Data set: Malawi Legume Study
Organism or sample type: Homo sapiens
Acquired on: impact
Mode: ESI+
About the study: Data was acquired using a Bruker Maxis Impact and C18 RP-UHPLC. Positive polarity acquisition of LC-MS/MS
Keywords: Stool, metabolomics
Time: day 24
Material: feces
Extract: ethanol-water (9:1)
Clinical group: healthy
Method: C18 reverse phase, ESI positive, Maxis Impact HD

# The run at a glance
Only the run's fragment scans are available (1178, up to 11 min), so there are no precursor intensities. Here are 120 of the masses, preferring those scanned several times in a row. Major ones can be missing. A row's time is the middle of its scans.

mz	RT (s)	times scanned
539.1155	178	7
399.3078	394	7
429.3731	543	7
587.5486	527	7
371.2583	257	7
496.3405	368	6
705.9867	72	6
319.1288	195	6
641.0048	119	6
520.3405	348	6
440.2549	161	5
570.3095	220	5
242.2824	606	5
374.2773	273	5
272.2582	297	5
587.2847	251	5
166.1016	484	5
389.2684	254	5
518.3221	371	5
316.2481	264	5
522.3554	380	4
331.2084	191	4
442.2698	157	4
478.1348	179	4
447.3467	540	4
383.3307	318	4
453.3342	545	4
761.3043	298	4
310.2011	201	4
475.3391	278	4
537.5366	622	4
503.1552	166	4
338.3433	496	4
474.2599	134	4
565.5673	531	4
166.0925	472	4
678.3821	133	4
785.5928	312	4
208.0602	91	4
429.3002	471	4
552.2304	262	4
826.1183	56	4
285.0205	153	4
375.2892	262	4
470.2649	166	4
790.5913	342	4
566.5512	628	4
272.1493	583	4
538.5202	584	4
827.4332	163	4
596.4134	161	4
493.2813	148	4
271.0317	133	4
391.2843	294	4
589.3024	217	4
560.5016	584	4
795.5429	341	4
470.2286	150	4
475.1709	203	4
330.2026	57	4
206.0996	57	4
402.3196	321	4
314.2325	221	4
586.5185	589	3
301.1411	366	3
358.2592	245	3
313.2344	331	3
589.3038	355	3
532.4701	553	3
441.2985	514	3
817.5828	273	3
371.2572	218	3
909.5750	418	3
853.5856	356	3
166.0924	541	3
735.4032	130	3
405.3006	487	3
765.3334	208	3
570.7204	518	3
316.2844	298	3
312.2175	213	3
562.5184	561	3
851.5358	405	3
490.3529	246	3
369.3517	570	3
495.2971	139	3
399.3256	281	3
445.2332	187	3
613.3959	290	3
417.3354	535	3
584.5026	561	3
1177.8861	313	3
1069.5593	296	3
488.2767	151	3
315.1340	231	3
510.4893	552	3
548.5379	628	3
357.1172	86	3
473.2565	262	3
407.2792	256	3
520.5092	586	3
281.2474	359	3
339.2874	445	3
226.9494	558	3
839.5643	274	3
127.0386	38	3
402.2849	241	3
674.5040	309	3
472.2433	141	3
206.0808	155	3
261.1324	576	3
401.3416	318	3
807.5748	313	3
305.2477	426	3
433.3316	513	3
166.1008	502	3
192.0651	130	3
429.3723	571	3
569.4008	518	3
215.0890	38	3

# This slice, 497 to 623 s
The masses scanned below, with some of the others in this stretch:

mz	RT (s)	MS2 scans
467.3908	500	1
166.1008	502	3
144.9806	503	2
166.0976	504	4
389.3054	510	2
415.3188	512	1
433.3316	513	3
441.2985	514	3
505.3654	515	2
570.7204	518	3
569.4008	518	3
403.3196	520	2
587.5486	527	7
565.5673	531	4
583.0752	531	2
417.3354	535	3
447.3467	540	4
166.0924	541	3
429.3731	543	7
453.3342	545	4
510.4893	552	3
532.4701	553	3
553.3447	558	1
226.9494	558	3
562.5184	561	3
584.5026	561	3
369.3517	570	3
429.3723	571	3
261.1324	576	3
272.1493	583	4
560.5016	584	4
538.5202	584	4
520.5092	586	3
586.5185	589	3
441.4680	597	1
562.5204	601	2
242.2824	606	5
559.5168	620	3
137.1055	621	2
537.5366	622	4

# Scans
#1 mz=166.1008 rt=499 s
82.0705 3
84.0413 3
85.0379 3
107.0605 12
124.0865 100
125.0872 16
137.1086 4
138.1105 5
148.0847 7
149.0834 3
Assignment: Unassigned.

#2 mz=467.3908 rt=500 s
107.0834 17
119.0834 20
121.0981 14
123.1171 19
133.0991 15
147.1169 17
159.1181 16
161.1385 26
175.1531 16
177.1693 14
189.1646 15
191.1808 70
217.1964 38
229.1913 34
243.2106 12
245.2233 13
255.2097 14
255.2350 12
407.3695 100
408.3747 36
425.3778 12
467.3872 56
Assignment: Neutral losses: C2H4O2 to 407.3695. Fragments with one fitting formula: 147.1169 C11H15+, 123.1171 C9H15+.

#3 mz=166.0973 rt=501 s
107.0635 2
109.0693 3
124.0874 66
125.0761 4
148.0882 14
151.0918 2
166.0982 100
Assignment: Likely formula C8H11N3O ([M+H]+, ion C8H12N3O+). This scan alone may not settle the call. (p = 0.87).
Assigned peaks:
- 166.0982 C8H12N3O+ precursor
- 124.0874 C6H10N3+
Possible structures for C8H11N3O [M+H]+ (probability):
- N-(4,6-dimethylpyrimidin-2-yl)acetamide, CC(=O)Nc1nc(C)cc(C)n1 (0.31)
- N-(2,4-diaminophenyl)acetamide, CC(=O)Nc1ccc(N)cc1N (0.04)
- other (0.65)

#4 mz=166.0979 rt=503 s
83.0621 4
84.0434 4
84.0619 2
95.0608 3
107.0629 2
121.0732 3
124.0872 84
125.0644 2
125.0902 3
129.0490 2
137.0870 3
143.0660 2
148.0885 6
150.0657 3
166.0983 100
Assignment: Likely formula C8H11N3O ([M+H]+, ion C8H12N3O+). This scan alone may not settle the call. (p = 0.85).
Assigned peaks:
- 166.0983 C8H12N3O+ precursor
- 124.0872 C6H10N3+

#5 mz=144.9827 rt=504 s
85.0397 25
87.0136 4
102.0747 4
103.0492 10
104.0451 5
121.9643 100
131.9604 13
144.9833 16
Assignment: Ion formula probably C5H2N2NaS+. Some main peaks are unassigned, so the spectrum may be mixed.

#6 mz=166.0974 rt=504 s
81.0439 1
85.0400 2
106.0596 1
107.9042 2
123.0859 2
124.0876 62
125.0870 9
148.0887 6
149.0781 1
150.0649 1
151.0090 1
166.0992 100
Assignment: Neutral losses: C2H2O to 124.0876. Candidate ion formulas, none certain: C8H12N3O+ 0.71. The first would be C8H11N3O as [M+H]+.

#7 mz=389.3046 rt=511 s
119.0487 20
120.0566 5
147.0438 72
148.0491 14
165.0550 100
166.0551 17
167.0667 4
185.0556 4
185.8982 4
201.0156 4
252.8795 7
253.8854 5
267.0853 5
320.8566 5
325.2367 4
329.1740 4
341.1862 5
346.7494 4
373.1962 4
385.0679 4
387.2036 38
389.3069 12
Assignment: Likely formula C25H40O3 ([M+H]+, ion C25H41O3+). This scan alone may not settle the call. (p = 0.71).
Assigned peaks:
- 389.3069 C25H41O3+ precursor
- 165.0550 C9H9O3+
- 147.0438 C9H7O2+
- 119.0487 C8H7O+
Possible structures for C25H40O3 [M+H]+ (probability):
- Hexadecyl 3-(4-hydroxyphenyl)prop-2-enoate, CCCCCCCCCCCCCCCCOC(=O)C=Cc1ccc(O)cc1 (0.20)
- 3-(4-hexadecoxyphenyl)prop-2-enoic acid, CCCCCCCCCCCCCCCCOc1ccc(C=CC(=O)O)cc1 (0.08)
- 3-(2-hexadecoxyphenyl)prop-2-enoic acid, CCCCCCCCCCCCCCCCOc1ccccc1C=CC(=O)O (0.04)
- other (0.68)

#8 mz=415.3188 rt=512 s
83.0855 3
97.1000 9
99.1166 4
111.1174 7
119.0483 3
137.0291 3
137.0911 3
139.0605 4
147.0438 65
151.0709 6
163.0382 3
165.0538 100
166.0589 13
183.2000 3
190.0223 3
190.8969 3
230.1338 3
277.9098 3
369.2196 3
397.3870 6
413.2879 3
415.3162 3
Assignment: Ion formula probably C27H43O3+. This scan alone may not settle the call. (p = 0.71).
Assigned peaks:
- 415.3162 C27H43O3+ precursor
- 165.0538 C9H9O3+
- 147.0438 C9H7O2+
- 111.1174 C8H15+

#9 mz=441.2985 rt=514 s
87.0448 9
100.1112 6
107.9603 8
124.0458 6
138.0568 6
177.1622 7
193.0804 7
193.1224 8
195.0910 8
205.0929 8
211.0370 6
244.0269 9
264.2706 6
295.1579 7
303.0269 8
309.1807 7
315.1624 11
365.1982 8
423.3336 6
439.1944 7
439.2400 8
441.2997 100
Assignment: Ion formula probably C26H42NaO4+. This ion alone may not settle the call.

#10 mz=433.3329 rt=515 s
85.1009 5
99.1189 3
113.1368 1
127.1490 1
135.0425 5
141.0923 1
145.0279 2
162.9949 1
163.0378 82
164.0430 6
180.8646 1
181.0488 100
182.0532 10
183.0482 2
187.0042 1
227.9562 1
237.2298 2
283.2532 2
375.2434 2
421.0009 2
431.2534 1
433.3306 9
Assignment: Ion formula probably C27H45O4+. This scan alone may not settle the call. (p = 0.73).
Assigned peaks:
- 433.3306 C27H45O4+ precursor
- 181.0488 C9H9O4+
- 85.1009 C6H13+

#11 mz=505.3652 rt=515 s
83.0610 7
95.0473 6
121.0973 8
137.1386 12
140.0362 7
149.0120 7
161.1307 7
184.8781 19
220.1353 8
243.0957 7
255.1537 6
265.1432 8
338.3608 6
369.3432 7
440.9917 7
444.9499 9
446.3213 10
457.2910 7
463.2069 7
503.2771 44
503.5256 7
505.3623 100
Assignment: Fragments with one fitting formula: 121.0973 C4H13N2O2+, 83.0610 C4H7N2+.

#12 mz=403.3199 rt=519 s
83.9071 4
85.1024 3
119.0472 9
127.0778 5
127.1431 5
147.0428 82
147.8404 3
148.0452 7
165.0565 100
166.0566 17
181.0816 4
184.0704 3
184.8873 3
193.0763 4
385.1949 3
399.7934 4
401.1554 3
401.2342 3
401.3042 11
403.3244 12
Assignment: Ion formula probably C26H43O3+. This scan alone may not settle the call. Some main peaks are unassigned, so the spectrum may be mixed.

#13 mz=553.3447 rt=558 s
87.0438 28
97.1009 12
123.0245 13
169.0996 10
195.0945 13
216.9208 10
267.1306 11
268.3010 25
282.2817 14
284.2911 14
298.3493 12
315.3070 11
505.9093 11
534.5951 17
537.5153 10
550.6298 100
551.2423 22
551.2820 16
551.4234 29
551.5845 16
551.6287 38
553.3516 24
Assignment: Fragments with one fitting formula: 97.1009 C7H13+, 87.0438 C4H7O2+.

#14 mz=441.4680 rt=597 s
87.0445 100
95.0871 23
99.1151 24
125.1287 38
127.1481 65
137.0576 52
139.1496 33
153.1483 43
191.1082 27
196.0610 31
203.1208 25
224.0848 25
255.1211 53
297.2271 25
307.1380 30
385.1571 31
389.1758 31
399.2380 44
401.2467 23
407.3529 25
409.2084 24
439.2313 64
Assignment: Fragments with one fitting formula: 127.1481 C9H19+, 87.0445 C4H7O2+.

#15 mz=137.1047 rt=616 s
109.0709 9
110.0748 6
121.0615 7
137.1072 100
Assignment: Likely formula C8H12N2 ([M+H]+, ion C8H13N2+).

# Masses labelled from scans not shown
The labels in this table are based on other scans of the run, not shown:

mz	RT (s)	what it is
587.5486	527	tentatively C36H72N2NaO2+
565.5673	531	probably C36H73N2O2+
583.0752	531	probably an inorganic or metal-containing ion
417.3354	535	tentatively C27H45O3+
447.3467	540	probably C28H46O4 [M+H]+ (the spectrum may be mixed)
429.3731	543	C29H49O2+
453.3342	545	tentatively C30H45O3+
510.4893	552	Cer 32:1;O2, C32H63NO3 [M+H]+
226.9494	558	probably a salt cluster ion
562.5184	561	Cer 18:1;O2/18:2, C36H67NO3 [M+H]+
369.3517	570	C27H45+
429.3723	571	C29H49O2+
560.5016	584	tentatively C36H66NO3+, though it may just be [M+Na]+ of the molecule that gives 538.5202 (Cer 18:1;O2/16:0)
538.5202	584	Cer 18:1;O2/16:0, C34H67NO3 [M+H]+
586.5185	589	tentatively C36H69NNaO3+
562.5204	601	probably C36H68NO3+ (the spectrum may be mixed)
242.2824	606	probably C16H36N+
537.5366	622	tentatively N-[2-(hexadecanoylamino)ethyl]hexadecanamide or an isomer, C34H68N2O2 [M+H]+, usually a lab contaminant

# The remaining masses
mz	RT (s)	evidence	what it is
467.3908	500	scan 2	unassigned
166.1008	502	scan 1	unassigned
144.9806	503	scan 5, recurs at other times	tentatively C5H2N2NaS+ (the spectrum may be mixed) (perhaps background, or a peak's tail)
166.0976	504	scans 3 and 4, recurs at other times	probably C8H11N3O [M+H]+ (perhaps background, or a peak's tail)
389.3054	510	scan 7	probably C25H40O3 [M+H]+
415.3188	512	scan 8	tentatively C27H43O3+
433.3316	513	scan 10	tentatively C27H45O4+
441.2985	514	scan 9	tentatively C26H42NaO4+
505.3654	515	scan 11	unassigned
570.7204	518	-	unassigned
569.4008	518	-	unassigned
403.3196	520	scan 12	tentatively C26H43O3+ (the spectrum may be mixed)
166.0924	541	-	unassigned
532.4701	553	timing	probably [M+Na]+ of the molecule that gives 510.4893 (Cer 32:1;O2)
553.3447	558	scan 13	unassigned
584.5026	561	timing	probably [M+Na]+ of the molecule that gives 562.5184 (Cer 18:1;O2/18:2)
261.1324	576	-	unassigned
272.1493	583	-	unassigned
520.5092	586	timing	probably [M+H-H2O]+ of the molecule that gives 538.5202 (Cer 18:1;O2/16:0)
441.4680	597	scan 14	unassigned
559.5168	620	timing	probably [M+Na]+ of the molecule that gives 537.5366 (tentatively N-[2-(hexadecanoylamino)ethyl]hexadecanamide or an isomer), usually a lab contaminant
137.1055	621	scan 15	probably C8H12N2 [M+H]+

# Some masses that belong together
- At 552 s, 2 masses probably come from one molecule, Cer 32:1;O2 (C32H63NO3): 510.4893 [M+H]+ and 532.4701 [M+Na]+.
- At 561 s, 2 masses probably come from one molecule, Cer 18:1;O2/18:2 (C36H67NO3): 562.5184 [M+H]+ and 584.5026 [M+Na]+.
- At 584 s, 2 masses probably come from one molecule, Cer 18:1;O2/16:0 (C34H67NO3): 538.5202 [M+H]+ and 520.5092 [M+H-H2O]+.
- At 622 s, 2 masses probably come from one molecule, tentatively N-[2-(hexadecanoylamino)ethyl]hexadecanamide or an isomer (C34H68N2O2), usually a lab contaminant: 537.5366 [M+H]+ and 559.5168 [M+Na]+.